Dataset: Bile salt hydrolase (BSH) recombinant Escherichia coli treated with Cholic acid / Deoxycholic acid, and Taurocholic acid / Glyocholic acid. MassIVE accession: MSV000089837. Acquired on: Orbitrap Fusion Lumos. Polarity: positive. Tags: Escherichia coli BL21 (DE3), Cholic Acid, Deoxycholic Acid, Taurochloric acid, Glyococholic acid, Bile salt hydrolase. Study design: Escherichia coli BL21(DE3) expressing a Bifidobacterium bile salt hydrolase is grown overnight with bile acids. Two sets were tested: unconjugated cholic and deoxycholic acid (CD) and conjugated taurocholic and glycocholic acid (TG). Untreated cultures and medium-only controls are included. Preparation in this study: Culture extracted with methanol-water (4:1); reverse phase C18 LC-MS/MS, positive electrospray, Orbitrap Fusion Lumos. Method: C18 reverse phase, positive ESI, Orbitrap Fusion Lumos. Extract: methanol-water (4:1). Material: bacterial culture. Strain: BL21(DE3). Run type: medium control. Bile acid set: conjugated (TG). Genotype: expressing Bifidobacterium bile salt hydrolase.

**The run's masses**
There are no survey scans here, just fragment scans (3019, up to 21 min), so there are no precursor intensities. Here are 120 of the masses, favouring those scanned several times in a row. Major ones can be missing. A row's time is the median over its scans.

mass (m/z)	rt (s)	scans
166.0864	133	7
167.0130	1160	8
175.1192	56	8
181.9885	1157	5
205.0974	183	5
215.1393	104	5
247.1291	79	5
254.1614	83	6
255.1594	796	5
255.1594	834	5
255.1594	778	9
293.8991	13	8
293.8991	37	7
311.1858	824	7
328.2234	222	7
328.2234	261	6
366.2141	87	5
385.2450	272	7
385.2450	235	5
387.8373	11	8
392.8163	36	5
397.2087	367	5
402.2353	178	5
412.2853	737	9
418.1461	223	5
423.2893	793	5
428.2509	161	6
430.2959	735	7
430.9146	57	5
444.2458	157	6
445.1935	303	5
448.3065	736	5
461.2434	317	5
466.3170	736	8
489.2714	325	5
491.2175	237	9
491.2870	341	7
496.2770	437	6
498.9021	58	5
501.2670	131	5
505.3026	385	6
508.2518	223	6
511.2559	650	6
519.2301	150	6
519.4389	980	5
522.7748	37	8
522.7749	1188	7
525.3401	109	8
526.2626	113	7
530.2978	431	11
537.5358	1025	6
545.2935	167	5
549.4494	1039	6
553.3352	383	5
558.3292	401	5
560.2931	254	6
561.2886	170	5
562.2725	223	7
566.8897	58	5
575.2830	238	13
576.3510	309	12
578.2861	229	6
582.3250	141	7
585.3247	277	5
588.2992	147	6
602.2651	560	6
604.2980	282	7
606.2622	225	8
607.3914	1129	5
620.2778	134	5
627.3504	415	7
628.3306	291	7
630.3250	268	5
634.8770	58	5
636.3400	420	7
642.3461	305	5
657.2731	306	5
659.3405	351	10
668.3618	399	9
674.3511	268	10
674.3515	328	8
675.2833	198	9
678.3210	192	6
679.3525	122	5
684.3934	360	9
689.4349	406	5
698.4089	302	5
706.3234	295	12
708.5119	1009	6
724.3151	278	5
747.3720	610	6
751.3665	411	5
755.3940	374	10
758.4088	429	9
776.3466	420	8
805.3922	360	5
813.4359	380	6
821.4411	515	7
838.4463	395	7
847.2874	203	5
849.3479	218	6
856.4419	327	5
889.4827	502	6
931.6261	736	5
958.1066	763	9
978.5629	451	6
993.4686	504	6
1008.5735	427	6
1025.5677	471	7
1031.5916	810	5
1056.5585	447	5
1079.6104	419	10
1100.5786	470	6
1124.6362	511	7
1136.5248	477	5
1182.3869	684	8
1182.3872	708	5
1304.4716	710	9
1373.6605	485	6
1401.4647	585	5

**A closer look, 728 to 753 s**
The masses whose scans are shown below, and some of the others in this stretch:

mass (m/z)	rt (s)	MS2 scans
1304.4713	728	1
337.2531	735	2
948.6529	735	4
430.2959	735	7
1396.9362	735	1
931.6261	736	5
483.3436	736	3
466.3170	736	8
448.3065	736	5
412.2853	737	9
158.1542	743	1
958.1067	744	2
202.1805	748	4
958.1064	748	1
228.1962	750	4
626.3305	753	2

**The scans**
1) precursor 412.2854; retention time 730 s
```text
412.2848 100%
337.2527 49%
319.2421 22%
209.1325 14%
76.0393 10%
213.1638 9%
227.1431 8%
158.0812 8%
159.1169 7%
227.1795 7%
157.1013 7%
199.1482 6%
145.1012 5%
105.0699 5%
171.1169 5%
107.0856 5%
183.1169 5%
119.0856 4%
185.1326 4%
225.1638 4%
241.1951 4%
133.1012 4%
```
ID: Composition C26H38NO3+; not identified further. (p = 0.99). Likely class: Steroids and steroid derivatives. Possibly formed in the source.
Assigned peaks: m/z 76.0393 C2H6NO2+; m/z 105.0699 C8H9+; m/z 107.0856 C8H11+; m/z 119.0856 C9H11+; m/z 133.1012 C10H13+; m/z 145.1012 C11H13+; m/z 157.1013 C12H13+; m/z 158.0812 C7H12NO3+; m/z 159.1169 C12H15+; m/z 171.1169 C13H15+; m/z 183.1169 C14H15+; m/z 185.1326 C14H17+; m/z 199.1482 C15H19+; m/z 209.1325 C16H17+; m/z 213.1638 C16H21+ (loss of C10H17NO3); m/z 225.1638 C17H21+ (loss of C9H17NO3); m/z 227.1431 C16H19O+ (loss of C10H19NO2); m/z 227.1795 C17H23+ (loss of C9H15NO3); m/z 241.1951 C18H25+ (loss of C8H13NO3); m/z 319.2421 C24H31+ (loss of C2H7NO3); m/z 337.2527 C24H33O+ (loss of C2H5NO2); m/z 412.2848 precursor

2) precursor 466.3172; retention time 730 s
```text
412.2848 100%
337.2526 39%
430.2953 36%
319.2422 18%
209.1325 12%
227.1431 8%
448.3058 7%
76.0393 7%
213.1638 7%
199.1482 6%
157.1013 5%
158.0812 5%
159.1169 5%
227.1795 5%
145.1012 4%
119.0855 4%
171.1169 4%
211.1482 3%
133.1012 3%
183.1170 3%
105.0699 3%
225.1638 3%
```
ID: Putatively glycocholic acid (C26H43NO6, [M+H]+): CC(CCC(=O)NCC(=O)O)C1CCC2C3C(O)CC4CC(O)CCC4(C)C3CC(O)C12C.
Assigned peaks: m/z 76.0393 C2H6NO2+; m/z 105.0699 C8H9+; m/z 119.0855 C9H11+; m/z 133.1012 C10H13+; m/z 145.1012 C11H13+; m/z 157.1013 C12H13+; m/z 158.0812 C7H12NO3+ from *C(C)CCC(=O)NCC(=O)O; m/z 159.1169 C12H15+; m/z 171.1169 C13H15+; m/z 183.1170 C14H15+; m/z 199.1482 C15H19+; m/z 209.1325 C16H17+; m/z 211.1482 C16H19+; m/z 213.1638 C16H21+; m/z 225.1638 C17H21+; m/z 227.1431 C16H19O+; m/z 227.1795 C17H23+; m/z 319.2422 C24H31+; m/z 337.2526 C24H33O+; m/z 412.2848 C26H38NO3+ (loss of 3 H2O); m/z 430.2953 C26H40NO4+ (loss of 2 H2O); m/z 448.3058 C26H42NO5+ (loss of H2O)

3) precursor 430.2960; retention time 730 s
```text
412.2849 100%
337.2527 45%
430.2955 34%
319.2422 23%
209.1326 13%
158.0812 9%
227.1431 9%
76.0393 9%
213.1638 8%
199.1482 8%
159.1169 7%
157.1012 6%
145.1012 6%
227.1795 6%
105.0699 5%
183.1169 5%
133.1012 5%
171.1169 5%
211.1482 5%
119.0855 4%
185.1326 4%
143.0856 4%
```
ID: Appears at about the same time as scan 2, and together they fit one molecule, C26H43NO6, as [M+H]+ there and [M+H-2H2O]+ here. The ion is then C26H40NO4+.
Assigned peaks: m/z 76.0393 C2H6NO2+; m/z 105.0699 C8H9+; m/z 119.0855 C9H11+; m/z 133.1012 C10H13+; m/z 143.0856 C11H11+; m/z 145.1012 C11H13+; m/z 157.1012 C12H13+; m/z 158.0812 C7H12NO3+; m/z 159.1169 C12H15+; m/z 171.1169 C13H15+; m/z 183.1169 C14H15+; m/z 185.1326 C14H17+; m/z 199.1482 C15H19+; m/z 209.1326 C16H17+; m/z 211.1482 C16H19+; m/z 213.1638 C16H21+; m/z 227.1431 C16H19O+; m/z 227.1795 C17H23+; m/z 319.2422 C24H31+; m/z 337.2527 C24H33O+ (loss of C2H7NO3); m/z 412.2849 C26H38NO3+ (loss of H2O); m/z 430.2955 precursor

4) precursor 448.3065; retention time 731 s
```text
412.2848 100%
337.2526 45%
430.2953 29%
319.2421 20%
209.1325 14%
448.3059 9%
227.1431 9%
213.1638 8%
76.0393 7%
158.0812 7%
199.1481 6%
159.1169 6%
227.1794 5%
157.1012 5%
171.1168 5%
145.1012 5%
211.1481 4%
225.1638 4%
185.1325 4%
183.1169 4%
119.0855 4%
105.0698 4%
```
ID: Elutes with scan 2, and together they fit one molecule, C26H43NO6, as [M+H]+ there and [M+H-H2O]+ here. That would make the ion C26H42NO5+.
Assigned peaks: m/z 76.0393 C2H6NO2+; m/z 145.1012 C11H13+; m/z 157.1012 C12H13+; m/z 158.0812 C7H12NO3+; m/z 159.1169 C12H15+; m/z 171.1168 C13H15+; m/z 199.1481 C15H19+; m/z 209.1325 C16H17+; m/z 211.1481 C16H19+; m/z 213.1638 C16H21+; m/z 225.1638 C17H21+; m/z 227.1431 C16H19O+; m/z 227.1794 C17H23+; m/z 319.2421 C24H31+; m/z 337.2526 C24H33O+; m/z 412.2848 C26H38NO3+ (loss of 2 H2O); m/z 430.2953 C26H40NO4+ (loss of H2O); m/z 448.3059 precursor

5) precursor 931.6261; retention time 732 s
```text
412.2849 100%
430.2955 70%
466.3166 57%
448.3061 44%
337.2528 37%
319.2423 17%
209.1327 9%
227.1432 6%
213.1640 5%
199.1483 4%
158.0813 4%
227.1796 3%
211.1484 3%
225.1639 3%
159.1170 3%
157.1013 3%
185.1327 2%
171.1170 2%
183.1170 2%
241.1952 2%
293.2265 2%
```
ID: Comes out with scan 2, and the two masses fit one molecule, C26H43NO6, as [M+H]+ there and [2M+H]+ here. The ion is then C52H87N2O12+.
Assigned peaks: m/z 199.1483 C15H19+; m/z 209.1327 C16H17+; m/z 213.1640 C16H21+; m/z 227.1432 C16H19O+; m/z 319.2423 C24H31+; m/z 337.2528 C24H33O+; m/z 412.2849 C26H38NO3+; m/z 430.2955 C26H40NO4+; m/z 448.3061 C26H42NO5+; m/z 466.3166 C26H44NO6+

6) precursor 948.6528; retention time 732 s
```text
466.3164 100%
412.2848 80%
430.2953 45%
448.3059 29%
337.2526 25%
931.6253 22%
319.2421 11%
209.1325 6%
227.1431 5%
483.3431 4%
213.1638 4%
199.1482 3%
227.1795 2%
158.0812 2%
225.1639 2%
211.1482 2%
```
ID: Elutes with scan 2, and the two masses fit one molecule, C26H43NO6, as [M+H]+ there and [2M+NH4]+ here. Tentatively glycocholic acid, CC(CCC(=O)NCC(=O)O)C1CCC2C3C(O)CC4CC(O)CCC4(C)C3CC(O)C12C (C26H43NO6, [2M+NH4]+). This ion alone may not settle the call. (p = 0.67).
Assigned peaks: m/z 209.1325 C16H17+; m/z 227.1431 C16H19O+; m/z 319.2421 C24H31+; m/z 337.2526 C24H33O+; m/z 412.2848 C26H38NO3+; m/z 430.2953 C26H40NO4+; m/z 448.3059 C26H42NO5+; m/z 466.3164 C26H44NO6+; m/z 483.3431 C26H47N2O6+; m/z 931.6253 C52H87N2O12+ (loss of NH3)

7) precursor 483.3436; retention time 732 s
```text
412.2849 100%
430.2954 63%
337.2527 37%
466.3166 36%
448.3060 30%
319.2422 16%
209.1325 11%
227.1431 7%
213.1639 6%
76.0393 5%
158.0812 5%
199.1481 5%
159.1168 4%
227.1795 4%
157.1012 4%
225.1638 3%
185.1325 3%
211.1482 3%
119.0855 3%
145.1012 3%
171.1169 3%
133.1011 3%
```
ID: Elutes with scan 2, and together they fit one molecule, C26H43NO6, as [M+H]+ there and [M+NH4]+ here. Tentative: glycocholic acid (C26H43NO6, [M+NH4]+), CC(CCC(=O)NCC(=O)O)C1CCC2C3C(O)CC4CC(O)CCC4(C)C3CC(O)C12C, or a close isomer.
Assigned peaks: m/z 76.0393 C2H6NO2+; m/z 133.1011 C10H13+; m/z 145.1012 C11H13+; m/z 157.1012 C12H13+; m/z 158.0812 C7H12NO3+; m/z 159.1168 C12H15+; m/z 185.1325 C14H17+; m/z 199.1481 C15H19+; m/z 209.1325 C16H17+; m/z 211.1482 C16H19+; m/z 213.1639 C16H21+; m/z 225.1638 C17H21+; m/z 227.1431 C16H19O+; m/z 227.1795 C17H23+; m/z 319.2422 C24H31+; m/z 337.2527 C24H33O+; m/z 412.2849 C26H38NO3+; m/z 430.2954 C26H40NO4+ (loss of 2 H2O + NH3)

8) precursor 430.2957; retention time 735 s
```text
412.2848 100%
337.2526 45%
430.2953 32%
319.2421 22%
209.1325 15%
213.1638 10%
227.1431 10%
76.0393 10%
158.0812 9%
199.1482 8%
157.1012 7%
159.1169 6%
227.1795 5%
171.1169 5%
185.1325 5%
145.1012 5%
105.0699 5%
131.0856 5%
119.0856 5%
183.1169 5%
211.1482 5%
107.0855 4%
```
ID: Appears at about the same time as scan 2, and the two masses fit one molecule, C26H43NO6, as [M+H]+ there and [M+H-2H2O]+ here. So this ion is probably C26H40NO4+.
Assigned peaks: m/z 76.0393 C2H6NO2+; m/z 105.0699 C8H9+; m/z 107.0855 C8H11+; m/z 119.0856 C9H11+; m/z 131.0856 C10H11+; m/z 145.1012 C11H13+; m/z 157.1012 C12H13+; m/z 158.0812 C7H12NO3+; m/z 159.1169 C12H15+; m/z 171.1169 C13H15+; m/z 183.1169 C14H15+; m/z 185.1325 C14H17+; m/z 199.1482 C15H19+; m/z 209.1325 C16H17+; m/z 211.1482 C16H19+; m/z 213.1638 C16H21+; m/z 227.1431 C16H19O+; m/z 227.1795 C17H23+; m/z 319.2421 C24H31+; m/z 337.2526 C24H33O+ (loss of C2H7NO3); m/z 412.2848 C26H38NO3+ (loss of H2O); m/z 430.2953 precursor

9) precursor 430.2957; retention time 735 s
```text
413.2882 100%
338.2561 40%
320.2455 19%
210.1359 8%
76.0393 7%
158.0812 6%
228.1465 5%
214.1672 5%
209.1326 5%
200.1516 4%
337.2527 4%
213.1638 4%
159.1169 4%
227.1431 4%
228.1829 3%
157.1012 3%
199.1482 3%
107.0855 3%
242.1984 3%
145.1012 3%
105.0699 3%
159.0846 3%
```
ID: Appears at about the same time as scan 2, and the two masses fit one molecule, C26H43NO6, as [M+H]+ there and [M+H-2H2O]+ here. The ion is then C26H40NO4+.

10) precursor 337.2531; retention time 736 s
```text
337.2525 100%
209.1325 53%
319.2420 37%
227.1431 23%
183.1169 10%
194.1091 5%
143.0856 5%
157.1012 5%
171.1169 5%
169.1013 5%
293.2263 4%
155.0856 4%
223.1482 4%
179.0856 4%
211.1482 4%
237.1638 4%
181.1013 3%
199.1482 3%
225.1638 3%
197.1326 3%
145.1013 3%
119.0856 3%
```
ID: Best ion formula, uncertain: C24H33O+. Possibly formed in the source. (p = 0.84).
Assigned peaks: m/z 119.0856 C9H11+; m/z 143.0856 C11H11+ (loss of C13H22O); m/z 145.1013 C11H13+ (loss of C13H20O); m/z 155.0856 C12H11+ (loss of C12H22O); m/z 157.1012 C12H13+ (loss of C12H20O); m/z 169.1013 C13H13+ (loss of C11H20O); m/z 171.1169 C13H15+ (loss of C11H18O); m/z 179.0856 C14H11+ (loss of C10H22O); m/z 181.1013 C14H13+ (loss of C10H20O); m/z 183.1169 C14H15+ (loss of C10H18O); m/z 197.1326 C15H17+ (loss of C9H16O); m/z 199.1482 C15H19+ (loss of C9H14O); m/z 209.1325 C16H17+ (loss of C8H16O); m/z 211.1482 C16H19+ (loss of C8H14O); m/z 223.1482 C17H19+ (loss of C7H14O); m/z 225.1638 C17H21+ (loss of C7H12O); m/z 227.1431 C16H19O+ (loss of C8H14); m/z 237.1638 C18H21+ (loss of C6H12O); m/z 293.2263 C22H29+ (loss of C2H4O); m/z 319.2420 C24H31+ (loss of H2O); m/z 337.2525 precursor

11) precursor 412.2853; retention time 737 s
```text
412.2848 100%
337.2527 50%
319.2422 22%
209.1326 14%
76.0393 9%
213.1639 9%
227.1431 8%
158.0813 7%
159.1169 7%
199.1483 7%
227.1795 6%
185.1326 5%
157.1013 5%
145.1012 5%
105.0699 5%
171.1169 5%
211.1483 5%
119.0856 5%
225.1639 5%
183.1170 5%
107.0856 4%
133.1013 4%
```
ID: Composition C26H38NO3+; not identified further. Possibly formed in the source. (p = 0.99).
Assigned peaks: m/z 76.0393 C2H6NO2+; m/z 105.0699 C8H9+; m/z 107.0856 C8H11+; m/z 119.0856 C9H11+; m/z 133.1013 C10H13+; m/z 145.1012 C11H13+; m/z 157.1013 C12H13+; m/z 158.0813 C7H12NO3+; m/z 159.1169 C12H15+; m/z 171.1169 C13H15+; m/z 183.1170 C14H15+; m/z 185.1326 C14H17+; m/z 199.1483 C15H19+; m/z 209.1326 C16H17+; m/z 211.1483 C16H19+; m/z 213.1639 C16H21+ (loss of C10H17NO3); m/z 225.1639 C17H21+ (loss of C9H17NO3); m/z 227.1431 C16H19O+ (loss of C10H19NO2); m/z 227.1795 C17H23+ (loss of C9H15NO3); m/z 319.2422 C24H31+ (loss of C2H7NO3); m/z 337.2527 C24H33O+ (loss of C2H5NO2); m/z 412.2848 precursor

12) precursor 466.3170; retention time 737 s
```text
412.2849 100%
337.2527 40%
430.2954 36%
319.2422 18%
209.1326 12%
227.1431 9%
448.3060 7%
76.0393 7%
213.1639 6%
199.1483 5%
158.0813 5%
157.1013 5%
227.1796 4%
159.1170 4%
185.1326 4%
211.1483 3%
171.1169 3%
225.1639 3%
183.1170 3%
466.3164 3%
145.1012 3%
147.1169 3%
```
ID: Level 2: glycocholic acid | C26H43NO6 | [M+H]+ | CC(CCC(=O)NCC(=O)O)C1CCC2C3C(O)CC4CC(O)CCC4(C)C3CC(O)C12C. Class: Lipids and lipid-like molecules > Steroids and steroid derivatives.
Assigned peaks: m/z 76.0393 C2H6NO2+; m/z 145.1012 C11H13+; m/z 147.1169 C11H15+; m/z 157.1013 C12H13+; m/z 158.0813 C7H12NO3+ from *C(C)CCC(=O)NCC(=O)O; m/z 159.1170 C12H15+; m/z 171.1169 C13H15+; m/z 183.1170 C14H15+; m/z 185.1326 C14H17+; m/z 199.1483 C15H19+; m/z 209.1326 C16H17+; m/z 211.1483 C16H19+; m/z 213.1639 C16H21+; m/z 225.1639 C17H21+; m/z 227.1431 C16H19O+; m/z 227.1796 C17H23+; m/z 319.2422 C24H31+; m/z 337.2527 C24H33O+; m/z 412.2849 C26H38NO3+ (loss of 3 H2O); m/z 430.2954 C26H40NO4+ (loss of 2 H2O); m/z 448.3060 C26H42NO5+ (loss of H2O); m/z 466.3164 precursor

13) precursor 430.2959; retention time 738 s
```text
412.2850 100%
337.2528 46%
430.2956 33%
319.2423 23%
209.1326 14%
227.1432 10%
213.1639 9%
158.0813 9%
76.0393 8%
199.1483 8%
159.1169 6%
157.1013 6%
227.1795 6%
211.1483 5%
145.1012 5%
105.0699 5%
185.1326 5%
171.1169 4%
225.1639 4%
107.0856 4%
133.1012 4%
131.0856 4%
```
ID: Elutes with scan 2, and together they fit one molecule, C26H43NO6, as [M+H]+ there and [M+H-2H2O]+ here. The ion is then C26H40NO4+.
Assigned peaks: m/z 76.0393 C2H6NO2+; m/z 105.0699 C8H9+; m/z 107.0856 C8H11+; m/z 145.1012 C11H13+; m/z 157.1013 C12H13+; m/z 158.0813 C7H12NO3+; m/z 159.1169 C12H15+; m/z 171.1169 C13H15+; m/z 185.1326 C14H17+; m/z 199.1483 C15H19+; m/z 209.1326 C16H17+; m/z 211.1483 C16H19+; m/z 213.1639 C16H21+; m/z 225.1639 C17H21+; m/z 227.1432 C16H19O+; m/z 227.1795 C17H23+; m/z 319.2423 C24H31+; m/z 337.2528 C24H33O+ (loss of C2H7NO3); m/z 412.2850 C26H38NO3+ (loss of H2O); m/z 430.2956 precursor

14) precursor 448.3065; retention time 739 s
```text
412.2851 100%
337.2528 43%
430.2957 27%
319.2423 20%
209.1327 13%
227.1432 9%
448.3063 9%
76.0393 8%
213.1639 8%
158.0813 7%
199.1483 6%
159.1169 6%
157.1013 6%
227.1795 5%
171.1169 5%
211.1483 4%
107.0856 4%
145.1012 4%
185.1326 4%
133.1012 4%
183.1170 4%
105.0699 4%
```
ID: Comes out with scan 2, and the two masses fit one molecule, C26H43NO6, as [M+H]+ there and [M+H-H2O]+ here. So this ion is probably C26H42NO5+.
Assigned peaks: m/z 76.0393 C2H6NO2+; m/z 107.0856 C8H11+; m/z 145.1012 C11H13+; m/z 157.1013 C12H13+; m/z 158.0813 C7H12NO3+; m/z 159.1169 C12H15+; m/z 171.1169 C13H15+; m/z 199.1483 C15H19+; m/z 209.1327 C16H17+; m/z 211.1483 C16H19+; m/z 213.1639 C16H21+; m/z 227.1432 C16H19O+; m/z 227.1795 C17H23+; m/z 319.2423 C24H31+; m/z 337.2528 C24H33O+; m/z 412.2851 C26H38NO3+ (loss of 2 H2O); m/z 430.2957 C26H40NO4+ (loss of H2O); m/z 448.3063 precursor

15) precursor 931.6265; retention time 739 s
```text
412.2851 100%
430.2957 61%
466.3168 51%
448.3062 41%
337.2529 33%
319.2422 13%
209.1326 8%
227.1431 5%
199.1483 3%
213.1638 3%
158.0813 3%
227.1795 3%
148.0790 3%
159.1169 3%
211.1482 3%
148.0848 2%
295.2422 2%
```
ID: Comes out with scan 2, and together they fit one molecule, C26H43NO6, as [M+H]+ there and [2M+H]+ here. That would make the ion C52H87N2O12+.
Assigned peaks: m/z 209.1326 C16H17+; m/z 227.1431 C16H19O+; m/z 319.2422 C24H31+; m/z 337.2529 C24H33O+; m/z 412.2851 C26H38NO3+; m/z 430.2957 C26H40NO4+; m/z 448.3062 C26H42NO5+; m/z 466.3168 C26H44NO6+

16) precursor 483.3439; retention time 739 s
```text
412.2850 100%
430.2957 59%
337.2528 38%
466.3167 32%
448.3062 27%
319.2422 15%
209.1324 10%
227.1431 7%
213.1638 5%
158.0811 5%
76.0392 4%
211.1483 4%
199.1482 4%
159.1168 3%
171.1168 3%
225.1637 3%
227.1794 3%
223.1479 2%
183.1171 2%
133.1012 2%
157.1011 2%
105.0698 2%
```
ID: Appears at about the same time as scan 2, and the two masses fit one molecule, C26H43NO6, as [M+H]+ there and [M+NH4]+ here. Formula C26H43NO6, ion [M+NH4]+. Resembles glycocholic acid (CC(CCC(=O)NCC(=O)O)C1CCC2C3C(O)CC4CC(O)CCC4(C)C3CC(O)C12C) but not peak for peak; possibly an isomer. Compound class: Steroids and steroid derivatives.
Assigned peaks: m/z 76.0392 C2H6NO2+; m/z 133.1012 C10H13+; m/z 157.1011 C12H13+; m/z 158.0811 C7H12NO3+; m/z 159.1168 C12H15+; m/z 199.1482 C15H19+; m/z 209.1324 C16H17+; m/z 211.1483 C16H19+; m/z 213.1638 C16H21+; m/z 223.1479 C17H19+; m/z 225.1637 C17H21+; m/z 227.1431 C16H19O+; m/z 227.1794 C17H23+; m/z 319.2422 C24H31+; m/z 337.2528 C24H33O+; m/z 412.2850 C26H38NO3+; m/z 430.2957 C26H40NO4+ (loss of 2 H2O + NH3)

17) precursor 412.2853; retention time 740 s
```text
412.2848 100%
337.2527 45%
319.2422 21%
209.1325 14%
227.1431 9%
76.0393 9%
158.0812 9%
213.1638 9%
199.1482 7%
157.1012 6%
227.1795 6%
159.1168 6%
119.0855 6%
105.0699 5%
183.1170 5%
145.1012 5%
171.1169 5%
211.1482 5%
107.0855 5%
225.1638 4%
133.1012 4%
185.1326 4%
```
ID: Composition C26H38NO3+; not identified further. Possibly formed in the source. (p = 0.99).
Assigned peaks: m/z 76.0393 C2H6NO2+; m/z 105.0699 C8H9+; m/z 107.0855 C8H11+; m/z 119.0855 C9H11+; m/z 133.1012 C10H13+; m/z 145.1012 C11H13+; m/z 157.1012 C12H13+; m/z 158.0812 C7H12NO3+; m/z 159.1168 C12H15+; m/z 171.1169 C13H15+; m/z 183.1170 C14H15+; m/z 185.1326 C14H17+; m/z 199.1482 C15H19+; m/z 209.1325 C16H17+; m/z 211.1482 C16H19+; m/z 213.1638 C16H21+ (loss of C10H17NO3); m/z 225.1638 C17H21+ (loss of C9H17NO3); m/z 227.1431 C16H19O+ (loss of C10H19NO2); m/z 227.1795 C17H23+ (loss of C9H15NO3); m/z 319.2422 C24H31+ (loss of C2H7NO3); m/z 337.2527 C24H33O+ (loss of C2H5NO2); m/z 412.2848 precursor

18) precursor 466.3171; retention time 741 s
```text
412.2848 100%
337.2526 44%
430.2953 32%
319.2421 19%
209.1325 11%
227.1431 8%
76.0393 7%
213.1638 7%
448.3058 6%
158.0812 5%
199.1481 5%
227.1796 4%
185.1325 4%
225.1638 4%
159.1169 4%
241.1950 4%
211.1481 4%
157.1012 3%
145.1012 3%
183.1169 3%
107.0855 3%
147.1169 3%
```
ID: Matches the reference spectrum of glycocholic acid. Formula C26H43NO6, ion [M+H]+, structure CC(CCC(=O)NCC(=O)O)C1CCC2C3C(O)CC4CC(O)CCC4(C)C3CC(O)C12C. Compound class: Lipids and lipid-like molecules > Steroids and steroid derivatives.
Assigned peaks: m/z 76.0393 C2H6NO2+; m/z 107.0855 C8H11+; m/z 145.1012 C11H13+; m/z 147.1169 C11H15+; m/z 157.1012 C12H13+; m/z 158.0812 C7H12NO3+ from *C(C)CCC(=O)NCC(=O)O; m/z 159.1169 C12H15+; m/z 183.1169 C14H15+; m/z 185.1325 C14H17+; m/z 199.1481 C15H19+; m/z 209.1325 C16H17+; m/z 211.1481 C16H19+; m/z 213.1638 C16H21+; m/z 225.1638 C17H21+; m/z 227.1431 C16H19O+; m/z 227.1796 C17H23+; m/z 241.1950 C18H25+; m/z 319.2421 C24H31+; m/z 337.2526 C24H33O+; m/z 412.2848 C26H38NO3+ (loss of 3 H2O); m/z 430.2953 C26H40NO4+ (loss of 2 H2O); m/z 448.3058 C26H42NO5+ (loss of H2O)

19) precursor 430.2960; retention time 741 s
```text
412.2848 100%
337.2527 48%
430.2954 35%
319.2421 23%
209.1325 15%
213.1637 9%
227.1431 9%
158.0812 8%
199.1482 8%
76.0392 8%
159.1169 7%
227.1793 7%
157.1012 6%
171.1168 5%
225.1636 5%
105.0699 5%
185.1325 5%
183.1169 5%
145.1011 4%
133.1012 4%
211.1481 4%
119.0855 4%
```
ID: Comes out with scan 2, and together they fit one molecule, C26H43NO6, as [M+H]+ there and [M+H-2H2O]+ here. The ion is then C26H40NO4+.
Assigned peaks: m/z 76.0392 C2H6NO2+; m/z 105.0699 C8H9+; m/z 119.0855 C9H11+; m/z 133.1012 C10H13+; m/z 145.1011 C11H13+; m/z 157.1012 C12H13+; m/z 158.0812 C7H12NO3+; m/z 159.1169 C12H15+; m/z 171.1168 C13H15+; m/z 183.1169 C14H15+; m/z 185.1325 C14H17+; m/z 199.1482 C15H19+; m/z 209.1325 C16H17+; m/z 211.1481 C16H19+; m/z 213.1637 C16H21+; m/z 225.1636 C17H21+; m/z 227.1431 C16H19O+; m/z 227.1793 C17H23+; m/z 319.2421 C24H31+; m/z 337.2527 C24H33O+ (loss of C2H7NO3); m/z 412.2848 C26H38NO3+ (loss of H2O); m/z 430.2954 precursor

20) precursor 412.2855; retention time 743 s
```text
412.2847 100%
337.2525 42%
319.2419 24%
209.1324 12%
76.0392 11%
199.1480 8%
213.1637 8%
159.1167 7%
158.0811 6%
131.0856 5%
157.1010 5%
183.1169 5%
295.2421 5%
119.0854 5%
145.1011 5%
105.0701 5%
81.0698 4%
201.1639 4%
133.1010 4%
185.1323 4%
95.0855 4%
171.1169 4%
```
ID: Composition C26H38NO3+; not identified further. (p = 0.99). Likely class: Steroids and steroid derivatives. Possibly formed in the source.
Assigned peaks: m/z 76.0392 C2H6NO2+; m/z 81.0698 C6H9+; m/z 95.0855 C7H11+; m/z 105.0701 C8H9+; m/z 119.0854 C9H11+; m/z 131.0856 C10H11+; m/z 133.1010 C10H13+; m/z 145.1011 C11H13+; m/z 157.1010 C12H13+; m/z 158.0811 C7H12NO3+; m/z 159.1167 C12H15+; m/z 171.1169 C13H15+; m/z 183.1169 C14H15+; m/z 185.1323 C14H17+; m/z 199.1480 C15H19+; m/z 201.1639 C15H21+; m/z 209.1324 C16H17+; m/z 213.1637 C16H21+ (loss of C10H17NO3); m/z 295.2421 C22H31+ (loss of C4H7NO3); m/z 319.2419 C24H31+ (loss of C2H7NO3); m/z 337.2525 C24H33O+ (loss of C2H5NO2); m/z 412.2847 precursor

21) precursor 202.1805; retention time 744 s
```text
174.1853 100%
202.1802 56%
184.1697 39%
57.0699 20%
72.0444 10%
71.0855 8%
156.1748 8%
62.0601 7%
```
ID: Ion C11H24NO2+, likely [M+H]+ of C11H23NO2; structure open. (p = 0.99). Likely class: Carboxylic acids and derivatives.
Possible structures for C11H23NO2 [M+H]+ (probability): CCCCCCCCN(C=O)CCO (in silico) (0.19); none of these (0.81)
Assigned peaks: m/z 57.0699 C4H9+ (loss of C7H15NO2); m/z 62.0601 C2H8NO+ (loss of C9H16O); m/z 71.0855 C5H11+ (loss of C6H13NO2); m/z 72.0444 C3H6NO+ (loss of C8H18O); m/z 156.1748 C10H22N+ (loss of CH2O2); m/z 174.1853 C10H24NO+ (loss of CO); m/z 184.1697 C11H22NO+ (loss of H2O); m/z 202.1802 precursor

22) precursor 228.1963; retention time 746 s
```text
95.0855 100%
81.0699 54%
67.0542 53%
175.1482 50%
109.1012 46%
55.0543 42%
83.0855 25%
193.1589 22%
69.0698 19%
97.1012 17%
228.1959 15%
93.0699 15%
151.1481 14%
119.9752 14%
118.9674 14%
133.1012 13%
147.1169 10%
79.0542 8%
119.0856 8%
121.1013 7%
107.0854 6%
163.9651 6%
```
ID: Composition C13H26NO2+; not identified further. (p = 1.00).
Assigned peaks: m/z 55.0543 C4H7+ (loss of C9H19NO2); m/z 67.0542 C5H7+ (loss of C8H19NO2); m/z 69.0698 C5H9+ (loss of C8H17NO2); m/z 79.0542 C6H7+; m/z 81.0699 C6H9+ (loss of C7H17NO2); m/z 83.0855 C6H11+ (loss of C7H15NO2); m/z 93.0699 C7H9+; m/z 95.0855 C7H11+ (loss of C6H15NO2); m/z 97.1012 C7H13+ (loss of C6H13NO2); m/z 107.0854 C8H11+; m/z 109.1012 C8H13+ (loss of C5H13NO2); m/z 119.0856 C9H11+; m/z 121.1013 C9H13+; m/z 133.1012 C10H13+; m/z 147.1169 C11H15+; m/z 151.1481 C11H19+ (loss of C2H7NO2); m/z 175.1482 C13H19+ (loss of 2 H2O + NH3); m/z 193.1589 C13H21O+ (loss of H2O + NH3); m/z 228.1959 precursor

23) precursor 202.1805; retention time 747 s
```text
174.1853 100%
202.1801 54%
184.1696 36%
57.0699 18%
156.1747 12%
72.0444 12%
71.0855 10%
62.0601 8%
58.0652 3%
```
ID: Ion C11H24NO2+, likely [M+H]+ of C11H23NO2; structure open. (p = 0.99). Likely class: Carboxylic acids and derivatives.
Possible structures for C11H23NO2 [M+H]+ (probability): CCCCCCCCN(C=O)CCO (in silico) (0.19); none of these (0.81)
Assigned peaks: m/z 57.0699 C4H9+ (loss of C7H15NO2); m/z 62.0601 C2H8NO+ (loss of C9H16O); m/z 71.0855 C5H11+ (loss of C6H13NO2); m/z 72.0444 C3H6NO+ (loss of C8H18O); m/z 156.1747 C10H22N+ (loss of CH2O2); m/z 174.1853 C10H24NO+ (loss of CO); m/z 184.1696 C11H22NO+ (loss of H2O); m/z 202.1801 precursor

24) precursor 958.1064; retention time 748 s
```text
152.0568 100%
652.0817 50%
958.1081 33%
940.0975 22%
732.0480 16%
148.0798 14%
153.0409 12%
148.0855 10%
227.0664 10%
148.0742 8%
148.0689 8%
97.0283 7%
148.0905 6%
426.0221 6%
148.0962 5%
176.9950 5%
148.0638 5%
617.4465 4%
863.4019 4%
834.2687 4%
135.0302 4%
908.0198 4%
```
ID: Ion C28H35N9O23P3+, likely [M]+ of C28H35N9O23P3; structure open. (p = 0.71).
Assigned peaks: m/z 97.0283 C5H5O2+; m/z 152.0568 C5H6N5O+; m/z 153.0409 C5H5N4O2+; m/z 176.9950 C5H6O5P+; m/z 227.0664 C9H11N2O5+; m/z 958.1081 precursor

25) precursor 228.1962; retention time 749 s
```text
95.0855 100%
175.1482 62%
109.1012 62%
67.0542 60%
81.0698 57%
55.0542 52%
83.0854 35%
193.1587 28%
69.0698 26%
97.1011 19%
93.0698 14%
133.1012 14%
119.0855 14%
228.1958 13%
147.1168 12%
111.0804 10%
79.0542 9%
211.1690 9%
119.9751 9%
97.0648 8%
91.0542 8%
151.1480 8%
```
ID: Composition C13H26NO2+; not identified further. (p = 1.00).
Assigned peaks: m/z 55.0542 C4H7+ (loss of C9H19NO2); m/z 67.0542 C5H7+ (loss of C8H19NO2); m/z 69.0698 C5H9+ (loss of C8H17NO2); m/z 79.0542 C6H7+; m/z 81.0698 C6H9+ (loss of C7H17NO2); m/z 83.0854 C6H11+ (loss of C7H15NO2); m/z 91.0542 C7H7+; m/z 93.0698 C7H9+; m/z 95.0855 C7H11+ (loss of C6H15NO2); m/z 97.0648 C6H9O+ (loss of C7H17NO); m/z 97.1011 C7H13+ (loss of C6H13NO2); m/z 109.1012 C8H13+ (loss of C5H13NO2); m/z 111.0804 C7H11O+ (loss of C6H15NO); m/z 119.0855 C9H11+; m/z 133.1012 C10H13+; m/z 147.1168 C11H15+; m/z 151.1480 C11H19+ (loss of C2H7NO2); m/z 175.1482 C13H19+ (loss of 2 H2O + NH3); m/z 193.1587 C13H21O+ (loss of H2O + NH3); m/z 211.1690 C13H23O2+ (loss of NH3); m/z 228.1958 precursor

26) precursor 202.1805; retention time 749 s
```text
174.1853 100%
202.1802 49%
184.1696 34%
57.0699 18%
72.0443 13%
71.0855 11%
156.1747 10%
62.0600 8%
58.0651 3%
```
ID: Ion C11H24NO2+, likely [M+H]+ of C11H23NO2; structure open. (p = 0.99). Likely class: Carboxylic acids and derivatives.
Possible structures for C11H23NO2 [M+H]+ (probability): CCCCCCCCN(C=O)CCO (in silico) (0.19); none of these (0.81)
Assigned peaks: m/z 57.0699 C4H9+ (loss of C7H15NO2); m/z 62.0600 C2H8NO+ (loss of C9H16O); m/z 71.0855 C5H11+ (loss of C6H13NO2); m/z 72.0443 C3H6NO+ (loss of C8H18O); m/z 156.1747 C10H22N+ (loss of CH2O2); m/z 174.1853 C10H24NO+ (loss of CO); m/z 184.1696 C11H22NO+ (loss of H2O); m/z 202.1802 precursor

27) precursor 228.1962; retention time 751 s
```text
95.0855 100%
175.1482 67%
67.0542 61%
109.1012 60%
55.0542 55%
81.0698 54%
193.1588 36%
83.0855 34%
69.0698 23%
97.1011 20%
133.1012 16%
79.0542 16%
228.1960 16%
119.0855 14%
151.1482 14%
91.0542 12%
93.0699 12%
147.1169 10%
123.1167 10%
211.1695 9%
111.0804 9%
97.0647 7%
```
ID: Composition C13H26NO2+; not identified further. (p = 1.00).
Assigned peaks: m/z 55.0542 C4H7+ (loss of C9H19NO2); m/z 67.0542 C5H7+ (loss of C8H19NO2); m/z 69.0698 C5H9+ (loss of C8H17NO2); m/z 79.0542 C6H7+; m/z 81.0698 C6H9+ (loss of C7H17NO2); m/z 83.0855 C6H11+ (loss of C7H15NO2); m/z 91.0542 C7H7+; m/z 93.0699 C7H9+; m/z 95.0855 C7H11+ (loss of C6H15NO2); m/z 97.0647 C6H9O+ (loss of C7H17NO); m/z 97.1011 C7H13+ (loss of C6H13NO2); m/z 109.1012 C8H13+ (loss of C5H13NO2); m/z 111.0804 C7H11O+ (loss of C6H15NO); m/z 119.0855 C9H11+; m/z 123.1167 C9H15+ (loss of C4H11NO2); m/z 133.1012 C10H13+; m/z 147.1169 C11H15+; m/z 151.1482 C11H19+ (loss of C2H7NO2); m/z 175.1482 C13H19+ (loss of 2 H2O + NH3); m/z 193.1588 C13H21O+ (loss of H2O + NH3); m/z 211.1695 C13H23O2+ (loss of NH3); m/z 228.1960 precursor

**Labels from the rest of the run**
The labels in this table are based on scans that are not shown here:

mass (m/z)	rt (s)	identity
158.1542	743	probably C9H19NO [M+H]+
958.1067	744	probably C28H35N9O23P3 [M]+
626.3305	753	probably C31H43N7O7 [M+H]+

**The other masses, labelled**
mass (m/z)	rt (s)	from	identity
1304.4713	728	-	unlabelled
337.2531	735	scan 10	tentatively C24H33O+
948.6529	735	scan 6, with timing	probably [2M+NH4]+ of the molecule that gives 466.3170 (putatively glycocholic acid)
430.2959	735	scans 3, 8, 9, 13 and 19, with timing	probably [M+H-2H2O]+ of the molecule that gives 466.3170 (putatively glycocholic acid)
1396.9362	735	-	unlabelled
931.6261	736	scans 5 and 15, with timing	probably [2M+H]+ of the molecule that gives 466.3170 (putatively glycocholic acid)
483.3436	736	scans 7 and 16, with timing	probably [M+NH4]+ of the molecule that gives 466.3170 (putatively glycocholic acid)
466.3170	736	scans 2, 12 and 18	putatively glycocholic acid, C26H43NO6 [M+H]+
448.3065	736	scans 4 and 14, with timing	probably [M+H-H2O]+ of the molecule that gives 466.3170 (putatively glycocholic acid)
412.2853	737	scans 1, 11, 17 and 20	C26H38NO3+
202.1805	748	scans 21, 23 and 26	probably C11H23NO2 [M+H]+
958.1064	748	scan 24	probably C28H35N9O23P3 [M]+
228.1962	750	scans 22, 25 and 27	C13H26NO2+

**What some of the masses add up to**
- At 736 s, 6 masses probably come from one molecule, putatively glycocholic acid (C26H43NO6): 466.3170 [M+H]+, 483.3436 [M+NH4]+, 448.3065 [M+H-H2O]+, 430.2959 [M+H-2H2O]+, 931.6261 [2M+H]+ and 948.6529 [2M+NH4]+.